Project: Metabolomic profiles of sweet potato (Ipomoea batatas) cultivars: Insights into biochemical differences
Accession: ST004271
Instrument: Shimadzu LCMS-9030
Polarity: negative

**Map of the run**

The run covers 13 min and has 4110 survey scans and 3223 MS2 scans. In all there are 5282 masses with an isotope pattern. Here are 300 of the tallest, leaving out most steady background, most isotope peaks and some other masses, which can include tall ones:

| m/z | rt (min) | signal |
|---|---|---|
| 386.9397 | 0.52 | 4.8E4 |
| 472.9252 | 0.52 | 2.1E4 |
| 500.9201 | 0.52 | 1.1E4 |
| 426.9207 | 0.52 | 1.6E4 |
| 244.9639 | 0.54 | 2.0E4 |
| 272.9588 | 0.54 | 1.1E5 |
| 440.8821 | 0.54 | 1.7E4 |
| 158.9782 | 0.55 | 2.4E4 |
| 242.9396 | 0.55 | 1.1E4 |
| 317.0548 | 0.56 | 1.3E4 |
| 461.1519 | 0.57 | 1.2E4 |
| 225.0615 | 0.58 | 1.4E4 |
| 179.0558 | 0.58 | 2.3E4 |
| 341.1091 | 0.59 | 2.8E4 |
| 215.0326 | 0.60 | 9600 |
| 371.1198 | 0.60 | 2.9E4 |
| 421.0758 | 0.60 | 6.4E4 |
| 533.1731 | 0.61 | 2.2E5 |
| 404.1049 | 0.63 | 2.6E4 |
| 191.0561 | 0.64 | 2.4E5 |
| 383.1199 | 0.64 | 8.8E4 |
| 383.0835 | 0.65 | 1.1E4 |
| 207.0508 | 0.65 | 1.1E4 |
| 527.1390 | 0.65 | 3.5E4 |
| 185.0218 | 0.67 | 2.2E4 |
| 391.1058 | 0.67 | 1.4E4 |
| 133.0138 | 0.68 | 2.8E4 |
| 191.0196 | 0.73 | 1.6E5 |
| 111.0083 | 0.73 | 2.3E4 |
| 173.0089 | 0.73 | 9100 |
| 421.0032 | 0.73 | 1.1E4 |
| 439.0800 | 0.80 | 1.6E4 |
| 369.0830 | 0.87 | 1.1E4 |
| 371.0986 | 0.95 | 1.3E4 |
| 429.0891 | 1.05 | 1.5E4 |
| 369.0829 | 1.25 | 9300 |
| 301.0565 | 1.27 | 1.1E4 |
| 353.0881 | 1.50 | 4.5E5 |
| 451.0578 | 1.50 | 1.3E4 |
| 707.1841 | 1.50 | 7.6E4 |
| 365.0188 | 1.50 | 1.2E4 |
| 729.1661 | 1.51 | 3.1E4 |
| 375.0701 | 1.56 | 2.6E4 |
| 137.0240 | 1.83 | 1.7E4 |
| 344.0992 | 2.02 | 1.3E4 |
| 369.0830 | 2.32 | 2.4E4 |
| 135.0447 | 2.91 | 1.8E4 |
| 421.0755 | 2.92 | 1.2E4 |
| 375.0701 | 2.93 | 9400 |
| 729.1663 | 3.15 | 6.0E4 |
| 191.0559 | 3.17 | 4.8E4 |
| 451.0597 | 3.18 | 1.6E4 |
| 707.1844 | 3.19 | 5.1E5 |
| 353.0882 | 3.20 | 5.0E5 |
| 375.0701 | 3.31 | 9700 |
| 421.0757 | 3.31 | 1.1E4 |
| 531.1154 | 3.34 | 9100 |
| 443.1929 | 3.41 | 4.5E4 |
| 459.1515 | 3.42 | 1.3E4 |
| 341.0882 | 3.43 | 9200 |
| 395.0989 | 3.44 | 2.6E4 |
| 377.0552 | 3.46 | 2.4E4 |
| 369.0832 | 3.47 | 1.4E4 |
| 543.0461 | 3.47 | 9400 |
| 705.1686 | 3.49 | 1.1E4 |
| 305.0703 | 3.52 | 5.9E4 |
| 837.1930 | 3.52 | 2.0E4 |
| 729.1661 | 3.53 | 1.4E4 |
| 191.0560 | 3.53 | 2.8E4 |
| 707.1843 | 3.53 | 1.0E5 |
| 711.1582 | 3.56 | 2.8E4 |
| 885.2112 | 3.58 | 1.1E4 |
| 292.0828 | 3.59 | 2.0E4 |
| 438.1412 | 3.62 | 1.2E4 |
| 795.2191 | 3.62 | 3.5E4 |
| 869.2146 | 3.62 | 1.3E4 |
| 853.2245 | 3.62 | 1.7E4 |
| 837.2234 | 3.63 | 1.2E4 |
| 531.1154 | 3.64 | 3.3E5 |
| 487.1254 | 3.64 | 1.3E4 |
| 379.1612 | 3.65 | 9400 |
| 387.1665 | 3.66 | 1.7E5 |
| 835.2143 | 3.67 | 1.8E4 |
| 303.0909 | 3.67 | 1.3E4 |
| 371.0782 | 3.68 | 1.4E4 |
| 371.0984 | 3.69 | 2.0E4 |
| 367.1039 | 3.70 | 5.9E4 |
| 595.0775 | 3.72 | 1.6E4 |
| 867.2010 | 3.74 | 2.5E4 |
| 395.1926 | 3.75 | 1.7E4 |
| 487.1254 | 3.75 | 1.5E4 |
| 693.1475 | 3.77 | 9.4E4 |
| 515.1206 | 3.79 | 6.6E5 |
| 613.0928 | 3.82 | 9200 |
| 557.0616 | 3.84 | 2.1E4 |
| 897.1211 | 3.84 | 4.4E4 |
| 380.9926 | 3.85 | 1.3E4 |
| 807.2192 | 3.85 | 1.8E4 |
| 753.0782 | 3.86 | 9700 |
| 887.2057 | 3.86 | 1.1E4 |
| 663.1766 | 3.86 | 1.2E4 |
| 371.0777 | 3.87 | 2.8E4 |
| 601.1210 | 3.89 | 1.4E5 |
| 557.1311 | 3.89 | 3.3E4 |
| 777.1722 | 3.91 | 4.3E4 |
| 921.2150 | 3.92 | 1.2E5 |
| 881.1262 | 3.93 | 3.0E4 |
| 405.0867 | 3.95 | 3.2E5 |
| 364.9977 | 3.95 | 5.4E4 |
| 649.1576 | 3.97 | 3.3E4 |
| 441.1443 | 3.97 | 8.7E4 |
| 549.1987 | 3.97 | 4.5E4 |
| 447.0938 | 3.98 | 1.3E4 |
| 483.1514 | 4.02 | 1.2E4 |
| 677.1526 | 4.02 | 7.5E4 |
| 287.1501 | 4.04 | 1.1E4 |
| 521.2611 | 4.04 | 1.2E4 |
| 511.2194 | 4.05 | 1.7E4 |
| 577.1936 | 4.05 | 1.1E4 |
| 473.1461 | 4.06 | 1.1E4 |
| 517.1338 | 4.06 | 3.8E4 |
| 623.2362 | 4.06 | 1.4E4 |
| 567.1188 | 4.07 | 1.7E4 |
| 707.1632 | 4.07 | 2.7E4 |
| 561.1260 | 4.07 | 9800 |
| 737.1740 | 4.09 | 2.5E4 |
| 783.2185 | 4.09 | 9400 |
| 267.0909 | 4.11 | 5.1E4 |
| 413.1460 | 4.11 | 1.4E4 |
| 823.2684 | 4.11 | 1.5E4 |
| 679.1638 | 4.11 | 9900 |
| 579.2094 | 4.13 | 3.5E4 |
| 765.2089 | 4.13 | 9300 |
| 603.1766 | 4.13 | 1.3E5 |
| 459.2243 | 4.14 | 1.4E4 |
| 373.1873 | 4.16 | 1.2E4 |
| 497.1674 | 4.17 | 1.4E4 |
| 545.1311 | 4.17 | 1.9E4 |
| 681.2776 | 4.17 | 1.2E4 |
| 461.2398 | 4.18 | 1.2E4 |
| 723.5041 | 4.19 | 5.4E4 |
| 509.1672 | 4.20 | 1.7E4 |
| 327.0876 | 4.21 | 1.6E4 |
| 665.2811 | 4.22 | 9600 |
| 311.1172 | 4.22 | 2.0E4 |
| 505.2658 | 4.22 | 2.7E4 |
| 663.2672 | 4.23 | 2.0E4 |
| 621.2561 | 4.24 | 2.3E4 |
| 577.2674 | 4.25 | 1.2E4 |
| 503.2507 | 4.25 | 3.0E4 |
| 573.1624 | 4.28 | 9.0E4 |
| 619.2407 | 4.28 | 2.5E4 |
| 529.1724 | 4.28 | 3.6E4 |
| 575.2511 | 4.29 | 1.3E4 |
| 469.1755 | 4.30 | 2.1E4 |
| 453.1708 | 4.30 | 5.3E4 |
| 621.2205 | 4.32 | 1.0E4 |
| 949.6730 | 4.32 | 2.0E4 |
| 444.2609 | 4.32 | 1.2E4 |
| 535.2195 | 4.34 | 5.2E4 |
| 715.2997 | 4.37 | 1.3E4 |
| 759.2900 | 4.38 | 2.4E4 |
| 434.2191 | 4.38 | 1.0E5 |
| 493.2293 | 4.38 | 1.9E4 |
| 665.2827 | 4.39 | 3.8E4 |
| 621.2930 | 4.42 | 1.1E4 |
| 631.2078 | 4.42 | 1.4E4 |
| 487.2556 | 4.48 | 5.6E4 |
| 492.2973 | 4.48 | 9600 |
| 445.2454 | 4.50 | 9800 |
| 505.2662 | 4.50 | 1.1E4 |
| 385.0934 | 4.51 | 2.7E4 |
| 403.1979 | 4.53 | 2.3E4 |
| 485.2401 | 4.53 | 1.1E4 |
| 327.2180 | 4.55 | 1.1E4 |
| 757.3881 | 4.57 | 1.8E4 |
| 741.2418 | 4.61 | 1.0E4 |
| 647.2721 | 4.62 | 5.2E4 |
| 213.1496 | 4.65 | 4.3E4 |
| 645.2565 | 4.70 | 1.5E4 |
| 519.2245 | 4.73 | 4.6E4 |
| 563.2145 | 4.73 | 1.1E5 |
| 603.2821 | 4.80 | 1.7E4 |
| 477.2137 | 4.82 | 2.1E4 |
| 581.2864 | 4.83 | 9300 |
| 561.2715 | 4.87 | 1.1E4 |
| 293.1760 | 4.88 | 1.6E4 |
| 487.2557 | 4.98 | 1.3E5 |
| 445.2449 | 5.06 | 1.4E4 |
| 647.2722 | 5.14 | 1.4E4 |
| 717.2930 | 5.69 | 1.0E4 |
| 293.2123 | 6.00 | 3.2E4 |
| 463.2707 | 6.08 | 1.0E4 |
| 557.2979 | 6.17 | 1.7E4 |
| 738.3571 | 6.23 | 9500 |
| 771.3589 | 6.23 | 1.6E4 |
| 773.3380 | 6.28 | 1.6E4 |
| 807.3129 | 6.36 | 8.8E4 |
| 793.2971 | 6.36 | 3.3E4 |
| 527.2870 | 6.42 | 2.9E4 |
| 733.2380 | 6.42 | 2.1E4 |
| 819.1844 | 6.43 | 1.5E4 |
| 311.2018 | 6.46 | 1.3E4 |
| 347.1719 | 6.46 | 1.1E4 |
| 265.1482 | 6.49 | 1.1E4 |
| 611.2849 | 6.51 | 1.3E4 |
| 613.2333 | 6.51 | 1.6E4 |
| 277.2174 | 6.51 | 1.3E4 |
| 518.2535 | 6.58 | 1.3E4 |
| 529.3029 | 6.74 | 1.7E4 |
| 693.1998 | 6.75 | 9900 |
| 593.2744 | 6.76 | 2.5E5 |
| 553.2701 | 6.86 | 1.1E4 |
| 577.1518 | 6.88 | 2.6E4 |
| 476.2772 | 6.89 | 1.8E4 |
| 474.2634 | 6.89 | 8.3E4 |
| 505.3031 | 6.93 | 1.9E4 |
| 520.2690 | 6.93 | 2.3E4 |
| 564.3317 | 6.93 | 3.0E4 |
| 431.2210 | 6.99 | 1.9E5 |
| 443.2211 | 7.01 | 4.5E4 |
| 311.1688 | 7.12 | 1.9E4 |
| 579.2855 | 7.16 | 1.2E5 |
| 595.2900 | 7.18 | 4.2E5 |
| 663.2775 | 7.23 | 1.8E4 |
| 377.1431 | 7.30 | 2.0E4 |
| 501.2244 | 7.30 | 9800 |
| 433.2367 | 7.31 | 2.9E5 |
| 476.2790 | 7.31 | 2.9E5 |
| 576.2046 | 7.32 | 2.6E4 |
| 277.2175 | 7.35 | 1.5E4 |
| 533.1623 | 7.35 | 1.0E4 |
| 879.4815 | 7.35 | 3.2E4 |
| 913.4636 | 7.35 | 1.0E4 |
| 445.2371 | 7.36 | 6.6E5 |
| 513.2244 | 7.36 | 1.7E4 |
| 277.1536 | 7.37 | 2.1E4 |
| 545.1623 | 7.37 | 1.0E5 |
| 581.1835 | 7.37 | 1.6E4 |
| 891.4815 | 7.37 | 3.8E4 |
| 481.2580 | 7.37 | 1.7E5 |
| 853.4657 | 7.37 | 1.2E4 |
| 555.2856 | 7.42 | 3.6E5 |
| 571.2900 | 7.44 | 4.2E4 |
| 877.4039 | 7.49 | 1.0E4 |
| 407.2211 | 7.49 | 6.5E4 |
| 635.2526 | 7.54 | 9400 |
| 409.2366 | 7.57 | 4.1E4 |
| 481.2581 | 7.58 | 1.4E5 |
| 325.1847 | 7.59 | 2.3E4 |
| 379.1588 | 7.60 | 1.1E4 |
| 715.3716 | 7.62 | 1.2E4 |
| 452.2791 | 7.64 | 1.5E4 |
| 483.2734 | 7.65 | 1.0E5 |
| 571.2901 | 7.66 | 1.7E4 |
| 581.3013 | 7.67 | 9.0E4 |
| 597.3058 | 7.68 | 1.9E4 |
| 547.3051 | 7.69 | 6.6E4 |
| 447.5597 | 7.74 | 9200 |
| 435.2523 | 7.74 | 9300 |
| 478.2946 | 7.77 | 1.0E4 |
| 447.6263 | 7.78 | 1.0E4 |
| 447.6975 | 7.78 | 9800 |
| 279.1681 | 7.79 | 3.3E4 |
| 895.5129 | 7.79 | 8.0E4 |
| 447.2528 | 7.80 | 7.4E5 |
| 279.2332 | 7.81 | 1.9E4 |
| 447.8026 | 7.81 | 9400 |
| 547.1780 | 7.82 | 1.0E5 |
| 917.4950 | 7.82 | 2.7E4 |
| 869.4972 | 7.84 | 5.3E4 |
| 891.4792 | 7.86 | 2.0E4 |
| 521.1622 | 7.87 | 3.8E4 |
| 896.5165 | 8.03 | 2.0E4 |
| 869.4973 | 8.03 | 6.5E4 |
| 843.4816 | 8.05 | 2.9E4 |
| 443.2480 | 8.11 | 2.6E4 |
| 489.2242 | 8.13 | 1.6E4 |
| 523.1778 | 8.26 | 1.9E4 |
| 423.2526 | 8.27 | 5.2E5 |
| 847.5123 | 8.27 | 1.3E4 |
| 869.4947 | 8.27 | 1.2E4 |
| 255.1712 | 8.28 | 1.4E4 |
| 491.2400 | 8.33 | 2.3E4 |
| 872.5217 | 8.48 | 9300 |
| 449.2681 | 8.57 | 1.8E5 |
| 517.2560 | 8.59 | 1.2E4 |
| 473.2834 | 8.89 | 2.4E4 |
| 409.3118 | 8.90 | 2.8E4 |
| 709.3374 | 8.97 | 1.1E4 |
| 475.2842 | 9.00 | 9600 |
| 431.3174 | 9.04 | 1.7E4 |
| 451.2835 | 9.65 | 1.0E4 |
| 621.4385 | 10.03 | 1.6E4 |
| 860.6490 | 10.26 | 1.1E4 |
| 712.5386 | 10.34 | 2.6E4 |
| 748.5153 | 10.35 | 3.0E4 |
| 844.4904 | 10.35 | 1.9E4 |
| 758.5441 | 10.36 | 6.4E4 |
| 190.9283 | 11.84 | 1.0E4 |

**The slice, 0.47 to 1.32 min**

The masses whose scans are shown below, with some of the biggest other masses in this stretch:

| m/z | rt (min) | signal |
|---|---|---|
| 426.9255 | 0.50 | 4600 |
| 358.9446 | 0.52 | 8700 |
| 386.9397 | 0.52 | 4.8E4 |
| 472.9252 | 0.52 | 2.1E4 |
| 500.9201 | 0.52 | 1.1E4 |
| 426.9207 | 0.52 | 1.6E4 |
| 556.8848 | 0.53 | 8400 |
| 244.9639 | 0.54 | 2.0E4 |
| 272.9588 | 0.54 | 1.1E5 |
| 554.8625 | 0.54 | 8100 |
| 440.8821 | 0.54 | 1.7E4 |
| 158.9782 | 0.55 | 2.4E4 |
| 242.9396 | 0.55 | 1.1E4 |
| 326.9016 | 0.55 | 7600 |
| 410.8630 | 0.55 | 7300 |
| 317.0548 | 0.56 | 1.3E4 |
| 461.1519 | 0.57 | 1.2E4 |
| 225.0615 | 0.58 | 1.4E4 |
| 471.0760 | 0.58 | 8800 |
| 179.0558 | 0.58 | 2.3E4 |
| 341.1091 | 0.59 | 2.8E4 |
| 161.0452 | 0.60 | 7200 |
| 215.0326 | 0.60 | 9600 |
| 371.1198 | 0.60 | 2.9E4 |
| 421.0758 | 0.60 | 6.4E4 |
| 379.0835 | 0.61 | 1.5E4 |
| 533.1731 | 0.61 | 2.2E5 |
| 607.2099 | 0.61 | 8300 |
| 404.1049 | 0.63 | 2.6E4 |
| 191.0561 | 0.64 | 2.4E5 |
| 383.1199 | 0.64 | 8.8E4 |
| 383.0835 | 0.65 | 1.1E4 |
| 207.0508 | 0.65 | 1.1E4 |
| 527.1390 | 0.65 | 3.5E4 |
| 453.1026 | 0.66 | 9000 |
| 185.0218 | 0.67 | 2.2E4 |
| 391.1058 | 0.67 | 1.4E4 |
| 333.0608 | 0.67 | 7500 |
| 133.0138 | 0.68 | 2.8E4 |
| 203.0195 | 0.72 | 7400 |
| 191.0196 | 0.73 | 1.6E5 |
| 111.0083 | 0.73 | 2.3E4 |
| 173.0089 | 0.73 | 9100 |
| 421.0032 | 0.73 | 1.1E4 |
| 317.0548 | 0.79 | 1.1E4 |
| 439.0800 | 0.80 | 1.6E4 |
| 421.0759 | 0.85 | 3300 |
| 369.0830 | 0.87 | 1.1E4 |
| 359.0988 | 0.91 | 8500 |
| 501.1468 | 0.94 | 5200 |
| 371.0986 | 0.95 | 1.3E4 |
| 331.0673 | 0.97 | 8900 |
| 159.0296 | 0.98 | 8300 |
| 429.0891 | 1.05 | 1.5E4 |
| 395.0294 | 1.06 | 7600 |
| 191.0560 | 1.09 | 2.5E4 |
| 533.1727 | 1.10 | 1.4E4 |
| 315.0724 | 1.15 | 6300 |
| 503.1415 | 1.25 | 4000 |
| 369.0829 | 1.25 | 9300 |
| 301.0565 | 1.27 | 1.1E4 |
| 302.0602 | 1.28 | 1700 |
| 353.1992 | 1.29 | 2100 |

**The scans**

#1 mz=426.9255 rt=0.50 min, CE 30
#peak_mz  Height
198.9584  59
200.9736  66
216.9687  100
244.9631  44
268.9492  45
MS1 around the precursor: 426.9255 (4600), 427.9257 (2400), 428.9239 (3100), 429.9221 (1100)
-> Reads as inorganic or metal-containing ion. Confidence 0.80.

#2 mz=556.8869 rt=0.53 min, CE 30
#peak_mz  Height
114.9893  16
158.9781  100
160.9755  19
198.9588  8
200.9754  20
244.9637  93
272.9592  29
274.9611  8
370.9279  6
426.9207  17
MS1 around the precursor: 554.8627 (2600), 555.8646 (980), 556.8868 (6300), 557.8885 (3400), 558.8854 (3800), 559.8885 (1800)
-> Reads as inorganic or metal-containing ion. Confidence 0.80.

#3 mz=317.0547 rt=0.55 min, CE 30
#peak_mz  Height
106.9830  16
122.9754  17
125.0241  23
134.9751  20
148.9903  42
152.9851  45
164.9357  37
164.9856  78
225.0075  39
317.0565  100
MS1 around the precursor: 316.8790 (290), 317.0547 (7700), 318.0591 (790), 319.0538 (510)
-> Tentative formulas, best first: C11H14N2O7P-, score 0.67. The first would be C11H15N2O7P as [M-H]-. Assuming C11H14N2O7P-: assigned product ions: 225.0075 C8H6N2O4P-, 125.0241 C6H5O3-.

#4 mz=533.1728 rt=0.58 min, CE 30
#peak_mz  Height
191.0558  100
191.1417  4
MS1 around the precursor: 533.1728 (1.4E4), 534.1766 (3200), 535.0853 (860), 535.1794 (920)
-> Ion formula probably C19H33O17-. A better scan would help confirm this. Confidence 0.72.
Peaks:
  m/z 191.0558 C7H11O6-

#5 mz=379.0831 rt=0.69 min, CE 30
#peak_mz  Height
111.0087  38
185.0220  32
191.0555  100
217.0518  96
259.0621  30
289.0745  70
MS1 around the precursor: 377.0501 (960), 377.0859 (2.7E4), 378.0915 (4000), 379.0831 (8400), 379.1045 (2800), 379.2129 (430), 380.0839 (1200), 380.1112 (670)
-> Ion formula probably C11H22O12P-. What was isolated is the M+2 isotope of that ion.

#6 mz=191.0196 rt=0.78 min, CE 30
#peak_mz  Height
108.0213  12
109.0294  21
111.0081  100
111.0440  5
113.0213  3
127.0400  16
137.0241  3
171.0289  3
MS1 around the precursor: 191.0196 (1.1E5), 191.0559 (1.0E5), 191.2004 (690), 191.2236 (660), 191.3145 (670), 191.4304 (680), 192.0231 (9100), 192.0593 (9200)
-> [M-H]- of C6H8O7, probably Citric acid, O=C(O)CC(O)(CC(=O)O)C(=O)O. Confidence 0.84.
Peaks:
  m/z 111.0081 C5H3O3-
Structure candidates for C6H8O7 [M-H]-, most likely first:
  Citric acid, O=C(O)CC(O)(CC(=O)O)C(=O)O, p=0.84
  not listed, p=0.16

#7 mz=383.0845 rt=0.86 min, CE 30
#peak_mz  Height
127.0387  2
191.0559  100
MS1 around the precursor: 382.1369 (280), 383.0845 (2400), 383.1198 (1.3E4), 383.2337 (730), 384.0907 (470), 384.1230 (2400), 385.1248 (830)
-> Ion formula probably C13H19O13-. Confidence 0.65. The spectrum may be mixed.
Peaks:
  m/z 191.0559 C7H11O6-

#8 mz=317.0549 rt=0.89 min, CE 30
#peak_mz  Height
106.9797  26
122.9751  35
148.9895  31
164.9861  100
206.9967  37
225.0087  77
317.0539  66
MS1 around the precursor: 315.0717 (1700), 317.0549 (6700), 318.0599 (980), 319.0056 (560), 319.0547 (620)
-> Ion C9H17O10S-, likely [M-H]- of C9H18O10S; structure open. A better scan would help confirm this. Confidence 0.71.
Peaks:
  m/z 317.0539 C9H17O10S- precursor
  m/z 206.9967 C6H7O6S-
  m/z 164.9861 C4H5O5S-
  m/z 122.9751 C2H3O4S-
  m/z 106.9797 C2H3O3S-
Structure candidates for C9H18O10S [M-H]-, most likely first:
  O=S(=O)(O)CC1OC(OCC(O)CO)C(O)C(O)C1O, p=0.27
  O=S(=O)(O)CC1OC(OC(CO)CO)C(O)C(O)C1O, p=0.09
  O=S(=O)(O)CC1OC(C(O)C(O)CO)C(O)C(O)C1O, p=0.04
  not listed, p=0.60

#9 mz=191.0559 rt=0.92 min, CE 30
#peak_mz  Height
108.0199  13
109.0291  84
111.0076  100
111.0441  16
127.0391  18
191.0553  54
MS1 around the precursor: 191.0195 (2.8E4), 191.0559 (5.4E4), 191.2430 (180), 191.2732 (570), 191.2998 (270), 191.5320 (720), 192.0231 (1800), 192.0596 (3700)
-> [M-H]- of C7H12O6; best candidate, uncertain: Quinic acid, O=C(O)C1(O)CC(O)C(O)C(O)C1. A better scan would help confirm this. Confidence 0.59.
Peaks:
  m/z 191.0553 C7H11O6- precursor
  m/z 127.0391 C6H7O3-
  m/z 111.0441 C6H7O2-
  m/z 111.0076 C5H3O3-
  m/z 109.0291 C6H5O2-
Structure candidates for C7H12O6 [M-H]-, most likely first:
  Quinic acid, O=C(O)C1(O)CC(O)C(O)C(O)C1, p=0.59
  2,3,4,5-tetrahydroxycyclohexane-1-carboxylic acid, O=C(O)C1CC(O)C(O)C(O)C1O, p=0.05
  bicyclo[4.1.0]heptane-1,2,3,4,5,7-hexol, OC1C(O)C(O)C2(O)C(O)C2C1O, p=0.03
  1,2,3,4-tetrahydroxycyclohexane-1-carboxylic acid, O=C(O)C1(O)CCC(O)C(O)C1O, p=0.03
  not listed, p=0.30

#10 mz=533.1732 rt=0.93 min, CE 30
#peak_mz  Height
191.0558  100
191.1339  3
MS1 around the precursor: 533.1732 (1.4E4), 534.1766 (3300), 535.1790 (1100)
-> Ion formula probably C19H33O17-. A better scan would help confirm this. Confidence 0.72.
Peaks:
  m/z 191.0558 C7H11O6-

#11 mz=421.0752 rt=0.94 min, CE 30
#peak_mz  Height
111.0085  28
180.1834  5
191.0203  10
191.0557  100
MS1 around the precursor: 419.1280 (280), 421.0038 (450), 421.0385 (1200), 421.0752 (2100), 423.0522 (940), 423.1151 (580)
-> Ion formula probably C17H18NaO11-. Another ion of the same compound would help confirm this. Confidence 0.70.
Peaks:
  m/z 191.0557 C7H11O6-
  m/z 191.0203 C6H7O7-
  m/z 111.0085 C5H3O3-

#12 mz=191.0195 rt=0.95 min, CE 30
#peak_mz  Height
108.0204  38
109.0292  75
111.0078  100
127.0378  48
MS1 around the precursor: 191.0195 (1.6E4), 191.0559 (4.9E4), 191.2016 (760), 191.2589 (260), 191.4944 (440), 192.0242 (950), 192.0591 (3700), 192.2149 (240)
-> Ion formula probably C6H7O7-. The spectrum may be mixed.

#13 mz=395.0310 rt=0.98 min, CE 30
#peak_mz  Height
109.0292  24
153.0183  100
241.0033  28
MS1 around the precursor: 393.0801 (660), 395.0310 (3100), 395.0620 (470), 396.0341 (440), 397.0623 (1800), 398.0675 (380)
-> The ion is C13H15O12S-. Confidence 0.99.
Peaks:
  m/z 153.0183 C7H5O4-
  m/z 109.0292 C6H5O2-

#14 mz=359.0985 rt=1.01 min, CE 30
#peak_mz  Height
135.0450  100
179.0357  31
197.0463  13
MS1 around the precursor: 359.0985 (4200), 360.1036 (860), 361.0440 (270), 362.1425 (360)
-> Tentatively O=C(O)C(O)Cc1ccc(OC2OC(CO)C(O)C(O)C2O)c(O)c1 or a related isomer (C15H20O10, [M-H]-). Confidence 0.51.
Peaks:
  m/z 135.0450 C8H7O2-

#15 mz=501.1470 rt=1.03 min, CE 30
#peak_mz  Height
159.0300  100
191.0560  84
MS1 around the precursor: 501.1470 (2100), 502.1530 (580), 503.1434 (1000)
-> Ion formula probably C18H29O16-. Confidence 0.60.
Peaks:
  m/z 191.0560 C7H11O6-
  m/z 159.0300 C6H7O5-

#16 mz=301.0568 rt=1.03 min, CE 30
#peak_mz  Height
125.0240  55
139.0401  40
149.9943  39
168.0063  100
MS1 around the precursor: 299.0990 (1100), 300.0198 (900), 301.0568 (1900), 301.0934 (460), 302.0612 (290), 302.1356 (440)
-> Ion formula probably C12H13O9-. A better scan would help confirm this. Confidence 0.70.
Peaks:
  m/z 168.0063 C7H4O5-•
  m/z 139.0401 C7H7O3-
  m/z 125.0240 C6H5O3-

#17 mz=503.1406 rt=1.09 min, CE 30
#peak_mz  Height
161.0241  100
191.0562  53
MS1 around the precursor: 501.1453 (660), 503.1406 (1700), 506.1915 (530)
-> Ion formula probably C21H27O14-. A better scan would help confirm this. Confidence 0.86.
Peaks:
  m/z 191.0562 C7H11O6-
  m/z 161.0241 C9H5O3-
Structure candidates, most likely first:
  O=C(C=Cc1ccc(O)c(O)c1)OC1C(OC2(CO)OC(CO)C(O)C2O)OC(CO)C(O)C1O as [M-H]-, p=0.28
  CC(=O)OCC(COC(=O)C=Cc1ccc(O)c(O)c1)OC1OC(CO)C(O)C(O)C1O as [M+HCOO]-, p=0.10
  O=C(C=Cc1ccc(O)c(O)c1)OCC1OC(OC2C(O)OC(CO)C(O)C2O)C(O)C(O)C1O as [M-H]-, p=0.04
  not listed, p=0.58

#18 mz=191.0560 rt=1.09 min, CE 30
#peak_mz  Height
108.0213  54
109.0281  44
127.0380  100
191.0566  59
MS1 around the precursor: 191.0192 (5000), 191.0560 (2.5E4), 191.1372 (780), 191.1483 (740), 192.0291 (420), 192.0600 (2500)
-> Ion formula probably C7H11O6-. A better scan would help confirm this.

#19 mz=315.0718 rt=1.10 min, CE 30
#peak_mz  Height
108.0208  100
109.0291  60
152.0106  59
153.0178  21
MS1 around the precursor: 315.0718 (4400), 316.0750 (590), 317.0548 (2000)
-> Ion C13H15O9-, likely [M-H]- of C13H16O9; structure open. Confidence 1.00. Likely class: Organooxygen compounds.
Peaks:
  m/z 152.0106 C7H4O4-•
  m/z 109.0291 C6H5O2-
  m/z 108.0208 C6H4O2-•
Structure candidates for C13H16O9 [M-H]-, most likely first:
  gentisic acid 5-O-beta-glucoside, O=C(O)c1cc(OC2OC(CO)C(O)C(O)C2O)ccc1O, p=0.15
  Protocatechuic acid 4-O-beta-glucoside, O=C(O)c1ccc(OC2OC(CO)C(O)C(O)C2O)c(O)c1, p=0.04
  2,3-dihydroxybenzoic acid 3-O-glucoside, O=C(O)c1cccc(OC2OC(CO)C(O)C(O)C2O)c1O, p=0.03
  2,5-dihydroxybenzoic acid 2-O-glucoside, O=C(O)c1cc(O)ccc1OC1OC(CO)C(O)C(O)C1O, p=0.03
  not listed, p=0.75

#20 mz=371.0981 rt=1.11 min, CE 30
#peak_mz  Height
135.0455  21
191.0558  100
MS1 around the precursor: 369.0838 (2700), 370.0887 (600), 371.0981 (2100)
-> Ion C16H19O10-, likely [M-H]- of C16H20O10; structure open. Confidence 0.94. Likely class: Organooxygen compounds.
Peaks:
  m/z 191.0558 C7H11O6-
  m/z 135.0455 C8H7O2-
Structure candidates for C16H20O10 [M-H]-, most likely first:
  O=C(CC(O)c1ccc(O)c(O)c1)OC1CC(O)(C(=O)O)CC(O)C1O, p=0.25
  O=C(O)C(Cc1ccc(O)c(O)c1)OC1CC(O)(C(=O)O)CC(O)C1O, p=0.03
  not listed, p=0.72

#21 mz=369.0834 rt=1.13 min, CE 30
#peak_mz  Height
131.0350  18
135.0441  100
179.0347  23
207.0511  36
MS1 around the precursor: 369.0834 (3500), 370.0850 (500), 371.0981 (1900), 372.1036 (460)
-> Ion C16H17O10-, likely [M-H]- of C16H18O10; structure open. Confidence 0.81.
Peaks:
  m/z 207.0511 C7H11O7-
  m/z 179.0347 C9H7O4-
  m/z 135.0441 C8H7O2-
  m/z 131.0350 C5H7O4-
Structure candidates for C16H18O10 [M-H]-, most likely first:
  O=C(C=Cc1ccc(O)c(O)c1)OC1CC(O)(C(=O)O)C(O)C(O)C1O, p=0.21
  O=C(C=Cc1ccc(O)c(O)c1)OC1C(O)C(O)CC(O)(C(=O)O)C1O (in silico), p=0.09
  not listed, p=0.70

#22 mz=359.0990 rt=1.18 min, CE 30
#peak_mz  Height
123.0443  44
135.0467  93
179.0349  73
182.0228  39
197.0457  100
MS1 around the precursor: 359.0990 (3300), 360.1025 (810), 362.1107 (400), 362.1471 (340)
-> Tentatively O=C(O)C(O)Cc1ccc(OC2OC(CO)C(O)C(O)C2O)c(O)c1 or a related isomer (C15H20O10, [M-H]-). Confidence 0.51.
Peaks:
  m/z 197.0457 C9H9O5-
  m/z 179.0349 C9H7O4-
  m/z 123.0443 C7H7O2-

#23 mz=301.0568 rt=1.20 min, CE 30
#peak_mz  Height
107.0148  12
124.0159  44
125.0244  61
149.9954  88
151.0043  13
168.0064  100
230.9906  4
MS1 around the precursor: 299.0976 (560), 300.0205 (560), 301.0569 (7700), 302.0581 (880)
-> Ion C12H13O9-, likely [M-H]- of C12H14O9; structure open. Confidence 0.99.
Peaks:
  m/z 168.0064 C7H4O5-•
  m/z 125.0244 C6H5O3-
  m/z 124.0159 C6H4O3-•

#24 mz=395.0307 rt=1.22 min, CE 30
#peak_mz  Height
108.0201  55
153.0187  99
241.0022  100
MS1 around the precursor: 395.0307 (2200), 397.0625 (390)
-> The ion is C13H15O12S-. Confidence 0.99.
Peaks:
  m/z 241.0022 C6H9O8S-
  m/z 153.0187 C7H5O4-

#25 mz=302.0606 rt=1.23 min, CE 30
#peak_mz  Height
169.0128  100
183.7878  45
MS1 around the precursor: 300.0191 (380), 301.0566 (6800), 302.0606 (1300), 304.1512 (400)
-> Ion formula probably C12H13O9-. What was isolated is the M+1 isotope of that ion.

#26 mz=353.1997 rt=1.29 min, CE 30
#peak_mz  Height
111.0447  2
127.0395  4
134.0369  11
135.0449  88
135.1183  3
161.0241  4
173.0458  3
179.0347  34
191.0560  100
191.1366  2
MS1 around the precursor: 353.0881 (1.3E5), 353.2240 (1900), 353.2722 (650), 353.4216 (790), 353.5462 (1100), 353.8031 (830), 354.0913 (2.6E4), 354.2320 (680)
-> Tentative formulas, best first: C16H33O6S-, score 0.10. The spectrum may be mixed.

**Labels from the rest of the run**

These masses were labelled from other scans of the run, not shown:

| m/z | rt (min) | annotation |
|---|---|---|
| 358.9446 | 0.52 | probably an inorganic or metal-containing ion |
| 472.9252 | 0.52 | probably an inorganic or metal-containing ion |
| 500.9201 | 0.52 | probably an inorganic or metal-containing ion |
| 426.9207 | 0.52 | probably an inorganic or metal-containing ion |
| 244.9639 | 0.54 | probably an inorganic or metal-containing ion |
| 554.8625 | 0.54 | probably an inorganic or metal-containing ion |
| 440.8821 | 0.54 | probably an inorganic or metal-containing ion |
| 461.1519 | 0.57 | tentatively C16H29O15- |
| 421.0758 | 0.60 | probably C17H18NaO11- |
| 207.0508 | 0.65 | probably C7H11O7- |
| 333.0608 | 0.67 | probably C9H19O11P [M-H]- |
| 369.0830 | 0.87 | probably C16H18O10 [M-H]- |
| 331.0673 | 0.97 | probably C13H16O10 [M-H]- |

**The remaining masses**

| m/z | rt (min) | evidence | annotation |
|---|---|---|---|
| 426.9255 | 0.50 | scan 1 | probably an inorganic or metal-containing ion |
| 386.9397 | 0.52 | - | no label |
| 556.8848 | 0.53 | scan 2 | probably an inorganic or metal-containing ion |
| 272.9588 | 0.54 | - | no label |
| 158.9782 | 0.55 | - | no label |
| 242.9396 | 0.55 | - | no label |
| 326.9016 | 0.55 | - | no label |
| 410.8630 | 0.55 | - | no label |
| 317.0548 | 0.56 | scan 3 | no label |
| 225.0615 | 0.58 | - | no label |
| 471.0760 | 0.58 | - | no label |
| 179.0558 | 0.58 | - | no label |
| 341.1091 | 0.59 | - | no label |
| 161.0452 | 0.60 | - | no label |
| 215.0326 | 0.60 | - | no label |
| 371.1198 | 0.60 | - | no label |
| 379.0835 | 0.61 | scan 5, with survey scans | probably an isotope peak of 377.0859 |
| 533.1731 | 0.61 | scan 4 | tentatively C19H33O17- |
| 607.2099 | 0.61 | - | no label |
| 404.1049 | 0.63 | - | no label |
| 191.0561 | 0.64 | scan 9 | tentatively Quinic acid, C7H12O6 [M-H]- |
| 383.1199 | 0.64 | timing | probably [2M-H]- of the molecule that gives 191.0561 (tentatively Quinic acid) |
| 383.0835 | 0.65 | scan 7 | tentatively C13H19O13- (the spectrum may be mixed) |
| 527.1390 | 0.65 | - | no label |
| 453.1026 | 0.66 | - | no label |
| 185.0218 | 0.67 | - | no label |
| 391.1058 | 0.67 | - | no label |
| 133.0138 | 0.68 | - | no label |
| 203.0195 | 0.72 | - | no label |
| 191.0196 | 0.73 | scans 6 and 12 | likely Citric acid, C6H8O7 [M-H]- |
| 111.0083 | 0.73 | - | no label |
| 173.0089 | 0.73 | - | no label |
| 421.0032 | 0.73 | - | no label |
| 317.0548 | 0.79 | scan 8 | probably C9H18O10S [M-H]- |
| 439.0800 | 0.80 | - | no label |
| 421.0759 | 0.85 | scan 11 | tentatively C17H18NaO11- |
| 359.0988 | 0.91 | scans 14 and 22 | tentatively O=C(O)C(O)Cc1ccc(OC2OC(CO)C(O)C(O)C2O)c(O)c1 or an isomer, C15H20O10 [M-H]- |
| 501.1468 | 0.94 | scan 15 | tentatively C18H29O16- |
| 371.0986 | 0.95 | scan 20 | probably C16H20O10 [M-H]- |
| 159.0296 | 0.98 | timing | probably an in-source fragment of the molecule that gives 501.1468 (tentatively C18H29O16-) |
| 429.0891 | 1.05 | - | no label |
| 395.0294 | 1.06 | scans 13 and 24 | C13H15O12S- |
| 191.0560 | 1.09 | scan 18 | tentatively C7H11O6- |
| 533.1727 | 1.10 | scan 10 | tentatively C19H33O17- |
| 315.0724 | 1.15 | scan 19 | probably C13H16O9 [M-H]- |
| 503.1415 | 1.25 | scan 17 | tentatively C21H27O14- |
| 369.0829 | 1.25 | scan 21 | probably C16H18O10 [M-H]- |
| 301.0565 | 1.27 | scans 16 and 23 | probably C12H14O9 [M-H]- |
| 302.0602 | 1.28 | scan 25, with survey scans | probably an isotope peak of 301.0565 |
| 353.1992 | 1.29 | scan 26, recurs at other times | no label (perhaps background, or a peak's tail) |

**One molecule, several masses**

- At 0.64 min, 2 masses probably come from one molecule, tentatively Quinic acid (C7H12O6): 191.0561 [M-H]- and 383.1199 [2M-H]-.